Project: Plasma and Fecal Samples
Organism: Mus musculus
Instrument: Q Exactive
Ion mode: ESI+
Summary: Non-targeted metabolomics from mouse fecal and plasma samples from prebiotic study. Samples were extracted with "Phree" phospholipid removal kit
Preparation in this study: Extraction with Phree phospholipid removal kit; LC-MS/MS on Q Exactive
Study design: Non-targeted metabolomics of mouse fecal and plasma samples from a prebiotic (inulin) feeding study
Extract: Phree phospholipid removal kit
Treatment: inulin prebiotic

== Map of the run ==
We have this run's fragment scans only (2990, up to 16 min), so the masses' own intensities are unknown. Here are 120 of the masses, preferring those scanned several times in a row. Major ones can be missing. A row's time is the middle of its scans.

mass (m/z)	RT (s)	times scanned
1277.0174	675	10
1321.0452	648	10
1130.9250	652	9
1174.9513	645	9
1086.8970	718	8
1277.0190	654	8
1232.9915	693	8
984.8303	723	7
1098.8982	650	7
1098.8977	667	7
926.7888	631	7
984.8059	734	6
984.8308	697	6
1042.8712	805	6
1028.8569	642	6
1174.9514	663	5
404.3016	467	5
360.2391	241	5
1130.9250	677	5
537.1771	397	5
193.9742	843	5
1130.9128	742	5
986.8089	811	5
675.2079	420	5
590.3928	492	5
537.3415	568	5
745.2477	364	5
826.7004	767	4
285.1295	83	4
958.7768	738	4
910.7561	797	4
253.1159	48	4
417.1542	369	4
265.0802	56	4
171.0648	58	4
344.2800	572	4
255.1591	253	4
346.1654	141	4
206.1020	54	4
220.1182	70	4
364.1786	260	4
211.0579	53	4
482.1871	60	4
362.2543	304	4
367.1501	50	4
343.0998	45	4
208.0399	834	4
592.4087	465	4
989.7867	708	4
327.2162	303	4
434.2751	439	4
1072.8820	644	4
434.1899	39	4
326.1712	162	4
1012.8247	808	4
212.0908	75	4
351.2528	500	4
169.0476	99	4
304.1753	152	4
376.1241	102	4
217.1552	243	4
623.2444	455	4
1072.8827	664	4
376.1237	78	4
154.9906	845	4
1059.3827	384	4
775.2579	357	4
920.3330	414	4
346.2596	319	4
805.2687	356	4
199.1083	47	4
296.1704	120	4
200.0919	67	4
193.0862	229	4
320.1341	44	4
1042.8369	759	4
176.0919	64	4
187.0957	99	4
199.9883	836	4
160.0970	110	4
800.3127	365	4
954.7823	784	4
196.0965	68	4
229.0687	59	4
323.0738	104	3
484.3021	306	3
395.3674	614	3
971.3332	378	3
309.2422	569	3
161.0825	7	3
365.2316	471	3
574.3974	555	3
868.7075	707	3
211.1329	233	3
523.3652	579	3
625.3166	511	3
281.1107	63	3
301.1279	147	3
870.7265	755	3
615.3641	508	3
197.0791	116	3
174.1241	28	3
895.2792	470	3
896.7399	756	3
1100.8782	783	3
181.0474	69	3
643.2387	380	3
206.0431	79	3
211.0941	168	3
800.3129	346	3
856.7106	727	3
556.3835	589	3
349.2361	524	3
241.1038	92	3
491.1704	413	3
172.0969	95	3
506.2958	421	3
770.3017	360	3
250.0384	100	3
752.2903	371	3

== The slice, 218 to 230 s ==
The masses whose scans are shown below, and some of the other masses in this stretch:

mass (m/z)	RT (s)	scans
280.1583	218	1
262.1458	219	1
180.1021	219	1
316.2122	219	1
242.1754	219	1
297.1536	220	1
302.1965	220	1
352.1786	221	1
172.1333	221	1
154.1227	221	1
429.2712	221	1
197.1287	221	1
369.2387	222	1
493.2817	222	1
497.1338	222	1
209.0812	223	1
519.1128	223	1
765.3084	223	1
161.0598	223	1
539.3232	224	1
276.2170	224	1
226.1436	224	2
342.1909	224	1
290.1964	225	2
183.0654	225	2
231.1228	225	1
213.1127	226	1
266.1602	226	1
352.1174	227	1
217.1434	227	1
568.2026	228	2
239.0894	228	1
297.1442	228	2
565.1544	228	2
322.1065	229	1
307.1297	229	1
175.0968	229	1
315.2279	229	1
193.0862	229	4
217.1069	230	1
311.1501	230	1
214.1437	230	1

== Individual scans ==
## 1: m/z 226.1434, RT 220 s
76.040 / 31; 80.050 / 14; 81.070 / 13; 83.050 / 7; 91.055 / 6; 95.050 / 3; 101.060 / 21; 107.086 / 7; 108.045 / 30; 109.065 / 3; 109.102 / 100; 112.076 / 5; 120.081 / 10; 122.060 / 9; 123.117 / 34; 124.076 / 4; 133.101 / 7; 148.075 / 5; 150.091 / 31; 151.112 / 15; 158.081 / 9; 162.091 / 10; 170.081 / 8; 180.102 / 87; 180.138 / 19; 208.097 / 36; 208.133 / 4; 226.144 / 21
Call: Likely formula C12H19NO3 ([M+H]+, ion C12H20NO3+).
Fragment ions:
- m/z 226.144 C12H20NO3+ precursor
- m/z 180.102 C10H14NO2+ (C2H6O lost)
- m/z 170.081 C8H12NO3+ (C4H8 lost)
- m/z 162.091 C10H12NO+
- m/z 158.081 C7H12NO3+ (C5H8 lost)
- m/z 151.112 C10H15O+ (C2H5NO2 lost)
- m/z 150.091 C9H12NO+ (C3H8O2 lost)
- m/z 148.075 C9H10NO+
- m/z 133.101 C10H13+ (C2H7NO3 lost)
- m/z 124.076 C7H10NO+ (C5H10O2 lost)
- m/z 123.117 C9H15+ (C3H5NO3 lost)
- m/z 122.060 C7H8NO+ (C5H12O2 lost)
- m/z 120.081 C8H10N+ (C4H10O3 lost)
- m/z 112.076 C6H10NO+ (C6H10O2 lost)
- m/z 109.102 C8H13+ (C4H7NO3 lost)
- m/z 108.045 C6H6NO+ (C6H14O2 lost)
- m/z 107.086 C8H11+ (C4H9NO3 lost)
- m/z 101.060 C5H9O2+ (C7H11NO lost)
- m/z 91.055 C7H7+ (C5H13NO3 lost)
- m/z 83.050 C5H7O+ (C7H13NO2 lost)
- m/z 81.070 C6H9+ (C6H11NO3 lost)
- m/z 80.050 C5H6N+ (C7H14O3 lost)
- m/z 76.040 C2H6NO2+ (C10H14O lost)

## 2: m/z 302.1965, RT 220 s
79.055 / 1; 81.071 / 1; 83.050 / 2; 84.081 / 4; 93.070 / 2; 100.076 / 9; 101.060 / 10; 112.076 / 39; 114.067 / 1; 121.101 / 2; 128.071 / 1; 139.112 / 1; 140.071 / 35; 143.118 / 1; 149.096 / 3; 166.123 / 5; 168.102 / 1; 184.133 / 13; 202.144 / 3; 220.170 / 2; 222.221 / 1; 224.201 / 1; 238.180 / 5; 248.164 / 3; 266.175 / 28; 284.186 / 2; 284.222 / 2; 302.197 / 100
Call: Likely formula C15H27NO5 ([M+H]+, ion C15H28NO5+).
Fragment ions:
- m/z 302.197 C15H28NO5+ precursor
- m/z 284.186 C15H26NO4+ (H2O lost)
- m/z 266.175 C15H24NO3+ (2 H2O lost)
- m/z 248.164 C15H22NO2+ (3 H2O lost)
- m/z 238.180 C14H24NO2+ (CH2O2 + H2O lost)
- m/z 220.170 C14H22NO+
- m/z 202.144 C10H20NO3+ (C5H8O2 lost)
- m/z 184.133 C10H18NO2+ (C5H10O3 lost)
- m/z 166.123 C10H16NO+ (C5H12O4 lost)
- m/z 149.096 C10H13O+
- m/z 140.071 C7H10NO2+ (C8H18O3 lost)
- m/z 121.101 C9H13+ (C6H15NO5 lost)
- m/z 112.076 C6H10NO+ (C9H18O4 lost)
- m/z 101.060 C5H9O2+
- m/z 100.076 C5H10NO+
- m/z 93.070 C7H9+
- m/z 84.081 C5H10N+
- m/z 83.050 C5H7O+

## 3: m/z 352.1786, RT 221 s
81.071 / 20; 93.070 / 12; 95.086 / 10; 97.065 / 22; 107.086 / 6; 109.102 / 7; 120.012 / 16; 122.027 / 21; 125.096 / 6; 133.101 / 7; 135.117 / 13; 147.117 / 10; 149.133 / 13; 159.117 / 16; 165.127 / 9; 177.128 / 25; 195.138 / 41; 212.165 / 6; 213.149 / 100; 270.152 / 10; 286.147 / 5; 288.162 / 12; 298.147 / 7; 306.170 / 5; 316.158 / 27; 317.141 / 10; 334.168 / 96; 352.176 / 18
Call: Likely formula C15H29NO6S ([M+H]+, ion C15H30NO6S+).
Fragment ions:
- m/z 352.176 C15H30NO6S+ precursor
- m/z 334.168 C15H28NO5S+ (H2O lost)
- m/z 317.141 C15H25O5S+ (H2O + NH3 lost)
- m/z 316.158 C15H26NO4S+ (2 H2O lost)
- m/z 298.147 C15H24NO3S+ (3 H2O lost)
- m/z 288.162 C14H26NO3S+ (CH2O2 + H2O lost)
- m/z 286.147 C14H24NO3S+
- m/z 270.152 C14H24NO2S+
- m/z 213.149 C12H21O3+ (C3H9NO3S lost)
- m/z 212.165 C12H22NO2+ (C3H8O4S lost)
- m/z 195.138 C12H19O2+
- m/z 177.128 C12H17O+
- m/z 165.127 C11H17O+
- m/z 159.117 C12H15+
- m/z 149.133 C11H17+
- m/z 147.117 C11H15+
- m/z 135.117 C10H15+
- m/z 133.101 C10H13+
- m/z 125.096 C8H13O+
- m/z 122.027 C3H8NO2S+
- m/z 120.012 C3H6NO2S+
- m/z 109.102 C8H13+
- m/z 107.086 C8H11+
- m/z 97.065 C6H9O+
- m/z 95.086 C7H11+
- m/z 93.070 C7H9+
- m/z 81.071 C6H9+

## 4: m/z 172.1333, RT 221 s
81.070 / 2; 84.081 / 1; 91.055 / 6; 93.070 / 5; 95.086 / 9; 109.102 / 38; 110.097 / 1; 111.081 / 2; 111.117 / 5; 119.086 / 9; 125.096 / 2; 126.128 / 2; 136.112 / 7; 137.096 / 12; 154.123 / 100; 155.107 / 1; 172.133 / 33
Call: [M+H]+ of gabapentin (C9H17NO2); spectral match. C(N)C1(CC(=O)O)CCCCC1 No standard was run, so an isomer is possible.
Fragment ions:
- m/z 172.133 C9H18NO2+ precursor
- m/z 155.107 C9H15O2+ (NH3 lost)
- m/z 154.123 C9H16NO+ (H2O lost)
- m/z 137.096 C9H13O+ (H2O + NH3 lost)
- m/z 136.112 C9H14N+ (2 H2O lost)
- m/z 126.128 C8H16N+ (CH2O2 lost)
- m/z 119.086 C9H11+ (2 H2O + NH3 lost)
- m/z 110.097 C7H12N+ (C2H6O2 lost)
- m/z 109.102 C8H13+ (CH5NO2 lost)
- m/z 95.086 C7H11+ (C2H7NO2 lost)
- m/z 93.070 C7H9+
- m/z 91.055 C7H7+
- m/z 81.070 C6H9+ (C3H9NO2 lost)

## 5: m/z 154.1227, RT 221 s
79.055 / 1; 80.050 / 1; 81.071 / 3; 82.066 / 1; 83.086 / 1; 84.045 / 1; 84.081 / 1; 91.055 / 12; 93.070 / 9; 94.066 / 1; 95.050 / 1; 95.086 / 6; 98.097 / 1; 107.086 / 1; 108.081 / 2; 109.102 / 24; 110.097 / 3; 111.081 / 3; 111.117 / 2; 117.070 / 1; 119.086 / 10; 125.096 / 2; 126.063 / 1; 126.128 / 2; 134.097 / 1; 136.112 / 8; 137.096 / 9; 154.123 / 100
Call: Appears at about the same time as scan 4, and the two masses fit one molecule, C9H17NO2, as [M+H]+ there and [M+H-H2O]+ here. So this ion is probably C9H16NO+.
Fragment ions:
- m/z 154.123 C9H16NO+ precursor
- m/z 137.096 C9H13O+ (NH3 lost)
- m/z 136.112 C9H14N+ (H2O lost)
- m/z 126.128 C8H16N+ (CO lost)
- m/z 125.096 C8H13O+ (CH3N lost)
- m/z 119.086 C9H11+ (H2O + NH3 lost)
- m/z 111.117 C8H15+ (HNCO lost)
- m/z 111.081 C7H11O+ (C2H5N lost)
- m/z 110.097 C7H12N+ (C2H4O lost)
- m/z 109.102 C8H13+ (CH3NO lost)
- m/z 108.081 C7H10N+ (C2H6O lost)
- m/z 107.086 C8H11+ (CH5NO lost)
- m/z 95.086 C7H11+ (C2H5NO lost)
- m/z 95.050 C6H7O+ (C3H9N lost)
- m/z 94.066 C6H8N+ (C3H8O lost)
- m/z 93.070 C7H9+ (C2H7NO lost)
- m/z 91.055 C7H7+
- m/z 84.081 C5H10N+ (C4H6O lost)
- m/z 83.086 C6H11+ (C3H5NO lost)
- m/z 81.071 C6H9+ (C3H7NO lost)
- m/z 80.050 C5H6N+ (C4H10O lost)
- m/z 79.055 C6H7+ (C3H9NO lost)

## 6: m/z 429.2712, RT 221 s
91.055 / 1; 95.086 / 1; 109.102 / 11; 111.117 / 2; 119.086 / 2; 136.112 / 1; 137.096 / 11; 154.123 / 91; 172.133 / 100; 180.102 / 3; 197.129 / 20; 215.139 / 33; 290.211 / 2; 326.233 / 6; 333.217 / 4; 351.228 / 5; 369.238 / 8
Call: Ion formula probably C20H37N4O6+.
Possible structures for C10H18N2O3 [2M+H]+ (probability):
- 2-[1-[(carbamoylamino)methyl]cyclohexyl]acetic acid, NC(=O)NCC1(CC(=O)O)CCCCC1: 12%
- not listed: 88%
Fragment ions:
- m/z 369.238 C19H33N2O5+ (CH4N2O lost)
- m/z 351.228 C19H31N2O4+ (CH6N2O2 lost)
- m/z 326.233 C18H32NO4+ (C2H5N3O2 lost)
- m/z 215.139 C10H19N2O3+
- m/z 197.129 C10H17N2O2+
- m/z 172.133 C9H18NO2+
- m/z 154.123 C9H16NO+
- m/z 137.096 C9H13O+
- m/z 109.102 C8H13+

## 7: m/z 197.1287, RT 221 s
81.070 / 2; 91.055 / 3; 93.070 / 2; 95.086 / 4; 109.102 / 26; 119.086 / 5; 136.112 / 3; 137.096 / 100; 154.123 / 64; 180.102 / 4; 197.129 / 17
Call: Ion formula C10H17N2O2+; adduct and structure open.
Fragment ions:
- m/z 197.129 C10H17N2O2+ precursor
- m/z 154.123 C9H16NO+ (HNCO lost)
- m/z 137.096 C9H13O+ (CH4N2O lost)
- m/z 119.086 C9H11+ (CH6N2O2 lost)
- m/z 109.102 C8H13+ (C2H4N2O2 lost)

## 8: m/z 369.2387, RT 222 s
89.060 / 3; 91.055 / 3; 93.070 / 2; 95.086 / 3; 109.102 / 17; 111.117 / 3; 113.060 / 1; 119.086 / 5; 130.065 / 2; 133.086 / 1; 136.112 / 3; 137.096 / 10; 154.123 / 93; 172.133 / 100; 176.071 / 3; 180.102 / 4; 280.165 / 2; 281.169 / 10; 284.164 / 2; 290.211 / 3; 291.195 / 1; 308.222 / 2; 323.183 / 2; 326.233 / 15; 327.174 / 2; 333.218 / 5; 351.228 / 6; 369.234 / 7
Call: Ion formula probably C19H33N2O5+.
Fragment ions:
- m/z 351.228 C19H31N2O4+ (H2O lost)
- m/z 333.218 C19H29N2O3+ (2 H2O lost)
- m/z 326.233 C18H32NO4+ (HNCO lost)
- m/z 180.102 C10H14NO2+ (C9H19NO3 lost)
- m/z 172.133 C9H18NO2+ (C10H15NO3 lost)
- m/z 154.123 C9H16NO+
- m/z 137.096 C9H13O+
- m/z 119.086 C9H11+
- m/z 109.102 C8H13+

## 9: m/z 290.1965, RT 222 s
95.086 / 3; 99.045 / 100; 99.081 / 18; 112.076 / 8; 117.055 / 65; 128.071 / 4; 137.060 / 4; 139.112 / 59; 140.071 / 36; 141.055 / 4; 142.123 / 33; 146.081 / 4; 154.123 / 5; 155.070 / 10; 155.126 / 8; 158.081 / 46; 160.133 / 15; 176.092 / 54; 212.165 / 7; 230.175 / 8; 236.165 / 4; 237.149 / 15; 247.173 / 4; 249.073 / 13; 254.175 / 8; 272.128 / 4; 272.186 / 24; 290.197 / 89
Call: Ion formula C14H28NO5+; adduct and structure open.
Fragment ions:
- m/z 290.197 C14H28NO5+ precursor
- m/z 272.186 C14H26NO4+ (H2O lost)
- m/z 254.175 C14H24NO3+ (2 H2O lost)
- m/z 237.149 C14H21O3+ (2 H2O + NH3 lost)
- m/z 230.175 C12H24NO3+ (C2H4O2 lost)
- m/z 212.165 C12H22NO2+ (C2H6O3 lost)
- m/z 176.092 C7H14NO4+ (C7H14O lost)
- m/z 160.133 C8H18NO2+ (C6H10O3 lost)
- m/z 158.081 C7H12NO3+ (C7H16O2 lost)
- m/z 155.070 C8H11O3+
- m/z 154.123 C9H16NO+ (C5H12O4 lost)
- m/z 142.123 C8H16NO+ (C6H12O4 lost)
- m/z 141.055 C7H9O3+
- m/z 140.071 C7H10NO2+
- m/z 139.112 C9H15O+ (C5H13NO4 lost)
- m/z 137.060 C8H9O2+
- m/z 117.055 C5H9O3+ (C9H19NO2 lost)
- m/z 112.076 C6H10NO+ (C8H18O4 lost)
- m/z 99.081 C6H11O+ (C8H17NO4 lost)
- m/z 99.045 C5H7O2+ (C9H21NO3 lost)

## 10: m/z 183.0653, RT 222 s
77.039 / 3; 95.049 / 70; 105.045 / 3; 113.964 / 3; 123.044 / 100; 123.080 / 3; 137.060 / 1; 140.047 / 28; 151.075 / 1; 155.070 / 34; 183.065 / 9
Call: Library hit: Syringaldehyde; C9H10O4; [M+H]+; COc1cc(C=O)cc(OC)c1O.
Fragment ions:
- m/z 183.065 C9H11O4+ precursor
- m/z 155.070 C8H11O3+ (CO lost)
- m/z 140.047 C7H8O3+•
- m/z 123.044 C7H7O2+ (C2H4O2 lost)
- m/z 95.049 C6H7O+ (C3H4O3 lost)
- m/z 77.039 C6H5+ phenyl

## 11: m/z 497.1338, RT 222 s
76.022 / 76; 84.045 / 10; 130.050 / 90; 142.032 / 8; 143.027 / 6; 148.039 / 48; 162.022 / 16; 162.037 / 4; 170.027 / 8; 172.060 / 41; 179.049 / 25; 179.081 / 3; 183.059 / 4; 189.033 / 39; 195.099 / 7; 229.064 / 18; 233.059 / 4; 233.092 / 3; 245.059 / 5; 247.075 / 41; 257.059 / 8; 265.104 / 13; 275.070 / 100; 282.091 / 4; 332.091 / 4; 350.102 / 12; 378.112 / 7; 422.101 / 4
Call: Likely formula C20H24N4O9S ([M+H]+, ion C20H25N4O9S+). Likely class: Carboxylic acids and derivatives.
Fragment ions:
- m/z 378.112 C17H20N3O5S+ (C3H5NO4 lost)
- m/z 350.102 C12H20N3O7S+ (C8H5NO2 lost)
- m/z 275.070 C10H15N2O5S+
- m/z 257.059 C10H13N2O4S+
- m/z 245.059 C9H13N2O4S+
- m/z 189.033 C6H9N2O3S+
- m/z 172.060 C7H10NO4+
- m/z 170.027 C7H8NO2S+
- m/z 162.022 C5H8NO3S+
- m/z 148.039 C8H6NO2+
- m/z 143.027 C5H7N2OS+
- m/z 142.032 C6H8NOS+
- m/z 130.050 C5H8NO3+
- m/z 84.045 C4H6NO+
- m/z 76.022 C2H6NS+

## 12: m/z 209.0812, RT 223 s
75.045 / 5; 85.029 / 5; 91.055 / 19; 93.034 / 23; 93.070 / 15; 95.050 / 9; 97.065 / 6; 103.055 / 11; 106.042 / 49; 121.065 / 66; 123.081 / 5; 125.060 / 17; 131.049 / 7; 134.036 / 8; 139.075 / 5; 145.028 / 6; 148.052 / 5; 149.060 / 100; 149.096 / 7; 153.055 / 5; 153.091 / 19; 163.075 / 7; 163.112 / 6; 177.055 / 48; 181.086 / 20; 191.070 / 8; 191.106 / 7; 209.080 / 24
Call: Ion formula C11H13O4+; adduct and structure open.
Fragment ions:
- m/z 209.080 C11H13O4+ precursor
- m/z 191.070 C11H11O3+ (H2O lost)
- m/z 181.086 C10H13O3+ (CO lost)
- m/z 177.055 C10H9O3+ (CH4O lost)
- m/z 163.075 C10H11O2+ (CH2O2 lost)
- m/z 153.091 C9H13O2+ (C2O2 lost)
- m/z 153.055 C8H9O3+ (C3H4O lost)
- m/z 149.060 C9H9O2+ (C2H4O2 lost)
- m/z 145.028 C9H5O2+
- m/z 139.075 C8H11O2+ (C3H2O2 lost)
- m/z 131.049 C9H7O+ (C2H6O3 lost)
- m/z 125.060 C7H9O2+ (C4H4O2 lost)
- m/z 123.081 C8H11O+ (C3H2O3 lost)
- m/z 121.065 C8H9O+ (C3H4O3 lost)
- m/z 106.042 C7H6O+•
- m/z 103.055 C8H7+ (C3H6O4 lost)
- m/z 97.065 C6H9O+ (C5H4O3 lost)
- m/z 95.050 C6H7O+ (C5H6O3 lost)
- m/z 93.070 C7H9+ (C4H4O4 lost)
- m/z 93.034 C6H5O+ (C5H8O3 lost)
- m/z 91.055 C7H7+ (C4H6O4 lost)
- m/z 85.029 C4H5O2+ (C7H8O2 lost)
- m/z 75.045 C3H7O2+ (C8H6O2 lost)

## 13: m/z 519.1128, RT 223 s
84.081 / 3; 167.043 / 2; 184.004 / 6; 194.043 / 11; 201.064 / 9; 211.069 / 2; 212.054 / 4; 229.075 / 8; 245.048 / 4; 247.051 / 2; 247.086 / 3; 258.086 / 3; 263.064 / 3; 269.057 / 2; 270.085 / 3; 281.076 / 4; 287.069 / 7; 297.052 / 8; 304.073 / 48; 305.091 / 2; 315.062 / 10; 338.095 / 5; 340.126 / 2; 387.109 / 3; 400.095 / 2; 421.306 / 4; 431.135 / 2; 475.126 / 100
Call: Likely iron adduct ion: FeC18H29N3O11+.

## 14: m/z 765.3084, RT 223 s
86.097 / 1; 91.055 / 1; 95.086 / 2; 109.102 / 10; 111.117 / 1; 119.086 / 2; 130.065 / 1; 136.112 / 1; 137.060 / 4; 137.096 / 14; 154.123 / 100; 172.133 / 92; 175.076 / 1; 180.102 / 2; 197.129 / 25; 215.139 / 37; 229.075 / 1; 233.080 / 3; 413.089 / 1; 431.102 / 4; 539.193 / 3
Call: Fragments with one fitting formula: 172.133 C9H18NO2+, 154.123 C9H16NO+, 137.096 C9H13O+, 109.102 C8H13+.

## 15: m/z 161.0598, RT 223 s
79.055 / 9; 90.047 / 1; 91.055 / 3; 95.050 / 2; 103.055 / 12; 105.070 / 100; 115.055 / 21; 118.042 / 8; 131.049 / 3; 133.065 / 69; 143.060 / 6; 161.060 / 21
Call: Ion formula C10H9O2+; adduct and structure open.
Fragment ions:
- m/z 161.060 C10H9O2+ precursor
- m/z 133.065 C9H9O+ (CO lost)
- m/z 115.055 C9H7+ (CH2O2 lost)
- m/z 105.070 C8H9+ (C2O2 lost)
- m/z 103.055 C8H7+ (C2H2O2 lost)
- m/z 79.055 C6H7+ (C4H2O2 lost)

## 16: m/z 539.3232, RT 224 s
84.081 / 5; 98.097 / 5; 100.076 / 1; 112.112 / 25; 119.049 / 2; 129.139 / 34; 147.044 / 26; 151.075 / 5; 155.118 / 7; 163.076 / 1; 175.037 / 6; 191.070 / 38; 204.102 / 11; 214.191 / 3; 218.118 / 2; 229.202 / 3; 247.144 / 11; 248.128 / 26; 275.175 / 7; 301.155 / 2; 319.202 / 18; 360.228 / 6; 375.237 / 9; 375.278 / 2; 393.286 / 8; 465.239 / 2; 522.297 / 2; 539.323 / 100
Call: Likely formula C30H42N4O5 ([M+H]+, ion C30H43N4O5+).
Possible structures for C30H42N4O5 [M+H]+ (probability):
- COc1ccc(C=CC(=O)N2CCCCNCCCNC(c3ccc(O)cc3)CC(=O)NCCC2)cc1OC (in silico): 13%
- not listed: 87%
Fragment ions:
- m/z 539.323 C30H43N4O5+ precursor
- m/z 522.297 C30H40N3O5+ (NH3 lost)
- m/z 465.239 C27H33N2O5+ (C3H10N2 lost)
- m/z 393.286 C21H37N4O3+ (C9H6O2 lost)
- m/z 360.228 C20H30N3O3+ (C10H13NO2 lost)
- m/z 319.202 C18H27N2O3+
- m/z 301.155 C17H21N2O3+
- m/z 275.175 C16H23N2O2+
- m/z 248.128 C14H18NO3+
- m/z 247.144 C14H19N2O2+
- m/z 229.202 C11H25N4O+
- m/z 214.191 C11H24N3O+
- m/z 204.102 C12H14NO2+
- m/z 191.070 C11H11O3+
- m/z 155.118 C8H15N2O+
- m/z 151.075 C9H11O2+
- m/z 147.044 C9H7O2+
- m/z 129.139 C7H17N2+
- m/z 119.049 C8H7O+
- m/z 112.112 C7H14N+
- m/z 98.097 C6H12N+
- m/z 84.081 C5H10N+

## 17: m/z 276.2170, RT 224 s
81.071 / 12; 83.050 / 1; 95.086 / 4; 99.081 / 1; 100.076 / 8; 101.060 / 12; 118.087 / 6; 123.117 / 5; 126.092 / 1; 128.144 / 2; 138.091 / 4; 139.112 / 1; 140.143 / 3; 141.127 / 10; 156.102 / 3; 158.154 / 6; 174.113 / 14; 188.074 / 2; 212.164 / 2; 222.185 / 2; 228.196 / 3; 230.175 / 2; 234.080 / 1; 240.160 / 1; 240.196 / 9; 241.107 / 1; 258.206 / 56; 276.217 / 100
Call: Likely formula C14H29NO4 ([M+H]+, ion C14H30NO4+).
Fragment ions:
- m/z 276.217 C14H30NO4+ precursor
- m/z 258.206 C14H28NO3+ (H2O lost)
- m/z 240.196 C14H26NO2+ (2 H2O lost)
- m/z 228.196 C13H26NO2+ (CH4O2 lost)
- m/z 222.185 C14H24NO+ (3 H2O lost)
- m/z 174.113 C8H16NO3+ (C6H14O lost)
- m/z 158.154 C9H20NO+ (C5H10O3 lost)
- m/z 141.127 C9H17O+ (C5H13NO3 lost)
- m/z 140.143 C9H18N+ (C5H12O4 lost)
- m/z 138.091 C8H12NO+
- m/z 123.117 C9H15+
- m/z 118.087 C5H12NO2+ (C9H18O2 lost)
- m/z 101.060 C5H9O2+ (C9H21NO2 lost)
- m/z 100.076 C5H10NO+ (C9H20O3 lost)
- m/z 95.086 C7H11+
- m/z 81.071 C6H9+

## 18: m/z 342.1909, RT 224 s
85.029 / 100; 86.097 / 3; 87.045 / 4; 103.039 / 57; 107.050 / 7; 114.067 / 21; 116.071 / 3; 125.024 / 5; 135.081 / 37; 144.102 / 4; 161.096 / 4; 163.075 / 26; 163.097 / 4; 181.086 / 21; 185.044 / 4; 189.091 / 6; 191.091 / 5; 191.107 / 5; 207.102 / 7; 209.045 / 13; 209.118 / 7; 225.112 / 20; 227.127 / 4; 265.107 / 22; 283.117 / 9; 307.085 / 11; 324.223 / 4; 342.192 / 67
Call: CAR 10:3;O2, C17H27NO6, [M+H]+; acylcarnitine by its class-specific fragments. Only the carbons, unsaturation and extra oxygens of the chain are known.
Fragment ions:
- m/z 342.192 C17H28NO6+ precursor
- m/z 283.117 C14H19O6+ (C3H9N lost)
- m/z 265.107 C14H17O5+
- m/z 227.127 C12H19O4+ (C5H9NO2 lost)
- m/z 225.112 C12H17O4+ (C5H11NO2 lost)
- m/z 209.118 C12H17O3+ (C5H11NO3 lost)
- m/z 207.102 C12H15O3+ (C5H13NO3 lost)
- m/z 191.107 C12H15O2+ (C5H13NO4 lost)
- m/z 191.091 C8H15O5+ (C9H13NO lost)
- m/z 181.086 C10H13O3+ (C7H15NO3 lost)
- m/z 163.075 C10H11O2+ (C7H17NO4 lost)
- m/z 135.081 C9H11O+
- m/z 125.024 C6H5O3+
- m/z 107.050 C7H7O+
- m/z 103.039 C4H7O3+
- m/z 87.045 C4H7O2+
- m/z 85.029 C4H5O2+

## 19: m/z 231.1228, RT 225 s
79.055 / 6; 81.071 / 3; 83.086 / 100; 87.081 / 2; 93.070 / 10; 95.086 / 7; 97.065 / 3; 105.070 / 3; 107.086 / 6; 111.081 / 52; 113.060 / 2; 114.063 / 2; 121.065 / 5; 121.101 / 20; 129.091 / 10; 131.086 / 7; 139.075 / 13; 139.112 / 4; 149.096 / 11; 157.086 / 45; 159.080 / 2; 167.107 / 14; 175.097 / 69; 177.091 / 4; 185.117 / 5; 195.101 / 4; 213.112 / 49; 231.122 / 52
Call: Ion formula C11H19O5+; adduct and structure open.
Fragment ions:
- m/z 231.122 C11H19O5+ precursor
- m/z 213.112 C11H17O4+ (H2O lost)
- m/z 185.117 C10H17O3+ (CH2O2 lost)
- m/z 175.097 C8H15O4+ (C3H4O lost)
- m/z 167.107 C10H15O2+ (CH2O2 + H2O lost)
- m/z 157.086 C8H13O3+ (C3H6O2 lost)
- m/z 149.096 C10H13O+
- m/z 139.112 C9H15O+ (C2H4O4 lost)
- m/z 139.075 C8H11O2+ (C3H8O3 lost)
- m/z 131.086 C10H11+
- m/z 129.091 C7H13O2+ (C4H6O3 lost)
- m/z 121.101 C9H13+ (C2H6O5 lost)
- m/z 121.065 C8H9O+
- m/z 111.081 C7H11O+ (C4H8O4 lost)
- m/z 107.086 C8H11+ (C3H8O5 lost)
- m/z 95.086 C7H11+ (C4H8O5 lost)
- m/z 93.070 C7H9+ (C4H10O5 lost)
- m/z 83.086 C6H11+ (C5H8O5 lost)
- m/z 79.055 C6H7+ (C5H12O5 lost)

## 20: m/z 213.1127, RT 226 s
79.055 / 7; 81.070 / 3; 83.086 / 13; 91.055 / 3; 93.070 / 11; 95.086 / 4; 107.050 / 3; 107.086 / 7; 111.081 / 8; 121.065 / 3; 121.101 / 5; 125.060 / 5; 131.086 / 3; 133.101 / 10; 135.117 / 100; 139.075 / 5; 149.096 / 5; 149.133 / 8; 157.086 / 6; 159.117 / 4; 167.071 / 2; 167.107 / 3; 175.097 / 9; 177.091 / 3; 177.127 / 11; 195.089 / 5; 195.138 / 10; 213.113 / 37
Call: Likely formula C11H16O4 ([M+H]+, ion C11H17O4+).
Possible structures for C11H16O4 [M+H]+ (probability):
- 4-(3-hydroxypropyl)-2,6-dimethoxyphenol, COc1cc(CCCO)cc(OC)c1O: 14%
- not listed: 86%
Fragment ions:
- m/z 213.113 C11H17O4+ precursor
- m/z 175.097 C8H15O4+ (C3H2 lost)
- m/z 157.086 C8H13O3+ (C3H4O lost)
- m/z 149.096 C10H13O+ (CH2O2 + H2O lost)
- m/z 139.075 C8H11O2+ (C3H6O2 lost)
- m/z 135.117 C10H15+ (CH2O4 lost)
- m/z 133.101 C10H13+ (CH4O4 lost)
- m/z 125.060 C7H9O2+ (C4H8O2 lost)
- m/z 121.101 C9H13+ (C2H4O4 lost)
- m/z 111.081 C7H11O+ (C4H6O3 lost)
- m/z 107.086 C8H11+ (C3H6O4 lost)
- m/z 93.070 C7H9+ (C4H8O4 lost)
- m/z 83.086 C6H11+ (C5H6O4 lost)
- m/z 79.055 C6H7+ (C5H10O4 lost)

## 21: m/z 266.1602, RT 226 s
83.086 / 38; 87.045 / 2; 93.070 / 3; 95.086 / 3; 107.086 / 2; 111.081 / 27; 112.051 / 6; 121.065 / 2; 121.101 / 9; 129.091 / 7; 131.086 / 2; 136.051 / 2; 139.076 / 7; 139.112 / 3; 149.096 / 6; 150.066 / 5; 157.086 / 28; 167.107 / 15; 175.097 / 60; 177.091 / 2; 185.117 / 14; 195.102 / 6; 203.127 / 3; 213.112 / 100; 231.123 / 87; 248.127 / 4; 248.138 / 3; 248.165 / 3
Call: A weak lead: MG 8:1;O2, C11H20O6, [M+NH4]+.
Fragment ions:
- m/z 231.123 C11H19O5+ (H2O + NH3 lost)
- m/z 213.112 C11H17O4+ (2 H2O + NH3 lost)
- m/z 195.102 C11H15O3+
- m/z 185.117 C10H17O3+
- m/z 175.097 C8H15O4+ (C3H9NO2 lost)
- m/z 167.107 C10H15O2+
- m/z 157.086 C8H13O3+
- m/z 149.096 C10H13O+
- m/z 139.076 C8H11O2+
- m/z 129.091 C7H13O2+ (C4H11NO4 lost)
- m/z 121.101 C9H13+
- m/z 111.081 C7H11O+
- m/z 83.086 C6H11+ (C5H13NO6 lost)

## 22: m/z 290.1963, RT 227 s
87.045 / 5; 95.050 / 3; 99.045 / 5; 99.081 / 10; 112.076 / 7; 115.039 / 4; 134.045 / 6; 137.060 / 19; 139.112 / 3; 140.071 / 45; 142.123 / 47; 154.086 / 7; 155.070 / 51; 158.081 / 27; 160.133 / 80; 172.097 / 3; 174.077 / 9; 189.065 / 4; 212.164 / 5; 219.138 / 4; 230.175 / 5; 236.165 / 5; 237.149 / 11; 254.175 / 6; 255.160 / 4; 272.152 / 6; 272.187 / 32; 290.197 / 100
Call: Likely formula C14H27NO5 ([M+H]+, ion C14H28NO5+).
Fragment ions:
- m/z 290.197 C14H28NO5+ precursor
- m/z 272.187 C14H26NO4+ (H2O lost)
- m/z 255.160 C14H23O4+ (H2O + NH3 lost)
- m/z 254.175 C14H24NO3+ (2 H2O lost)
- m/z 237.149 C14H21O3+ (2 H2O + NH3 lost)
- m/z 236.165 C14H22NO2+ (3 H2O lost)
- m/z 230.175 C12H24NO3+ (C2H4O2 lost)
- m/z 219.138 C14H19O2+
- m/z 212.164 C12H22NO2+ (C2H6O3 lost)
- m/z 172.097 C8H14NO3+ (C6H14O2 lost)
- m/z 160.133 C8H18NO2+ (C6H10O3 lost)
- m/z 158.081 C7H12NO3+ (C7H16O2 lost)
- m/z 155.070 C8H11O3+
- m/z 154.086 C8H12NO2+
- m/z 142.123 C8H16NO+ (C6H12O4 lost)
- m/z 140.071 C7H10NO2+
- m/z 137.060 C8H9O2+
- m/z 134.045 C4H8NO4+ (C10H20O lost)
- m/z 115.039 C5H7O3+ (C9H21NO2 lost)
- m/z 112.076 C6H10NO+ (C8H18O4 lost)
- m/z 99.081 C6H11O+ (C8H17NO4 lost)
- m/z 99.045 C5H7O2+ (C9H21NO3 lost)
- m/z 87.045 C4H7O2+

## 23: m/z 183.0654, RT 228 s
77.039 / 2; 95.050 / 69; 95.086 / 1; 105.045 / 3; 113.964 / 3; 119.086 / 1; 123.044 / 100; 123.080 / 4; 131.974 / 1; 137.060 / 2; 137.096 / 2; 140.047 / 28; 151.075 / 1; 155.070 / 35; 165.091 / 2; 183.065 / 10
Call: C9H10O4, seen as [M+H]+. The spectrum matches Syringaldehyde, COc1cc(C=O)cc(OC)c1O (MSI level 2).
Fragment ions:
- m/z 183.065 C9H11O4+ precursor
- m/z 155.070 C8H11O3+ (CO lost)
- m/z 140.047 C7H8O3+•
- m/z 123.044 C7H7O2+ (C2H4O2 lost)
- m/z 95.050 C6H7O+ (C3H4O3 lost)
- m/z 77.039 C6H5+ phenyl

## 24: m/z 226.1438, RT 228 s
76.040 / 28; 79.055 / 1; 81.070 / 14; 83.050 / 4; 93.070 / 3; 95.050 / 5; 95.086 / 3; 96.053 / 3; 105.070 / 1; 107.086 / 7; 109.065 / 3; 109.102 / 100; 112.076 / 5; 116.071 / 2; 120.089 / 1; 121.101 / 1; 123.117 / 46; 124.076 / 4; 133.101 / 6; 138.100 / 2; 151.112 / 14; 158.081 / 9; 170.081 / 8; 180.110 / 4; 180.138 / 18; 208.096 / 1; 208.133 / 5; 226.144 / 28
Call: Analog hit: *N=CC(=O)O with * = one 8:1 acyl chain | [M+H]+ | delta +28.0313 | +C2H4. Likely C12H19NO3, observed as [M+H]+. The formula is firmer than the structure.
Fragment ions:
- m/z 226.144 C12H20NO3+ precursor
- m/z 180.138 C11H18NO+ (CH2O2 lost)
- m/z 151.112 C10H15O+ (C2H5NO2 lost)
- m/z 133.101 C10H13+ (C2H7NO3 lost)
- m/z 123.117 C9H15+ (C3H5NO3 lost)
- m/z 121.101 C9H13+ (C3H7NO3 lost)
- m/z 109.102 C8H13+ (C4H7NO3 lost)
- m/z 109.065 C7H9O+ (C5H11NO2 lost)
- m/z 107.086 C8H11+ (C4H9NO3 lost)
- m/z 105.070 C8H9+ (C4H11NO3 lost)
- m/z 95.086 C7H11+ (C5H9NO3 lost)
- m/z 95.050 C6H7O+ (C6H13NO2 lost)
- m/z 93.070 C7H9+ (C5H11NO3 lost)
- m/z 83.050 C5H7O+ (C7H13NO2 lost)
- m/z 81.070 C6H9+ (C6H11NO3 lost)
- m/z 79.055 C6H7+ (C6H13NO3 lost)
- m/z 76.040 C2H6NO2+ (C10H14O lost)

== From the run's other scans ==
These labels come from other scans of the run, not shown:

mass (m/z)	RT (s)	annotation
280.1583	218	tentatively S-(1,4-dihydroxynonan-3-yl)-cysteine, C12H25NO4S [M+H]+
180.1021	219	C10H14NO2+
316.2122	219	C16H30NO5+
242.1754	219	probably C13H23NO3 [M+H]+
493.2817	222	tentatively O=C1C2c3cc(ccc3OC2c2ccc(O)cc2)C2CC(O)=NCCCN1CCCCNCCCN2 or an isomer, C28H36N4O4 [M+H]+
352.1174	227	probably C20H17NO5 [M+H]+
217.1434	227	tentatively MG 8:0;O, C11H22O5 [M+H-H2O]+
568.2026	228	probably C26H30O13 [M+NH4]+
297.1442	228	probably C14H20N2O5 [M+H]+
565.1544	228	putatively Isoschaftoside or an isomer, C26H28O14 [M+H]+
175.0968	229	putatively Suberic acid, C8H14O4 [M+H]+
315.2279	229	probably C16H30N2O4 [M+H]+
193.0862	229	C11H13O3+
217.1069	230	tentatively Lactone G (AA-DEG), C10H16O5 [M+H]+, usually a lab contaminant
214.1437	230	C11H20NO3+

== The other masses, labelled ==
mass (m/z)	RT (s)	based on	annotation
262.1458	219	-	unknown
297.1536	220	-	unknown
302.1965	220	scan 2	probably C15H27NO5 [M+H]+
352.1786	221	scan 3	probably C15H29NO6S [M+H]+
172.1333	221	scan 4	putatively gabapentin, C9H17NO2 [M+H]+
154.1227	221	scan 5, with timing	probably [M+H-H2O]+ of the molecule that gives 172.1333 (putatively gabapentin)
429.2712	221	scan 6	tentatively C20H37N4O6+
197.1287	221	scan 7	C10H17N2O2+
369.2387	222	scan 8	tentatively C19H33N2O5+
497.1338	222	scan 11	probably C20H24N4O9S [M+H]+
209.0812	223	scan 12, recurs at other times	C11H13O4+ (perhaps background, or a peak's tail)
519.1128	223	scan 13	probably an iron adduct ion
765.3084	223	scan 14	unknown
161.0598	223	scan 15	C10H9O2+
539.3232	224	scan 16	probably C30H42N4O5 [M+H]+
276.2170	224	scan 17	probably C14H29NO4 [M+H]+
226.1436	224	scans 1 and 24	probably C12H19NO3 [M+H]+
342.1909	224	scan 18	CAR 10:3;O2, C17H27NO6 [M+H]+
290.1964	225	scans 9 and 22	probably C14H27NO5 [M+H]+
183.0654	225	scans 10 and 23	putatively Syringaldehyde, C9H10O4 [M+H]+
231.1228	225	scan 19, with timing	probably [M+H-H2O]+ of the molecule that gives 266.1602 (tentatively MG 8:1;O2)
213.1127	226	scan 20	probably C11H16O4 [M+H]+
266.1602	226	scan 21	tentatively MG 8:1;O2, C11H20O6 [M+NH4]+
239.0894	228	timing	probably [M+Na]+ of the molecule that gives 217.1069 (tentatively Lactone G (AA-DEG)), usually a lab contaminant
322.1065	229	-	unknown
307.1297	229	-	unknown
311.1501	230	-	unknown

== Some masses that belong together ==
- At 221 s, 2 masses probably come from one molecule, putatively gabapentin (C9H17NO2): 172.1333 [M+H]+ and 154.1227 [M+H-H2O]+.
- At 226 s, 2 masses probably come from one molecule, tentatively MG 8:1;O2 (C11H20O6): 266.1602 [M+NH4]+ and 231.1228 [M+H-H2O]+.
- At 230 s, 2 masses probably come from one molecule, tentatively Lactone G (AA-DEG) (C10H16O5), usually a lab contaminant: 217.1069 [M+H]+ and 239.0894 [M+Na]+.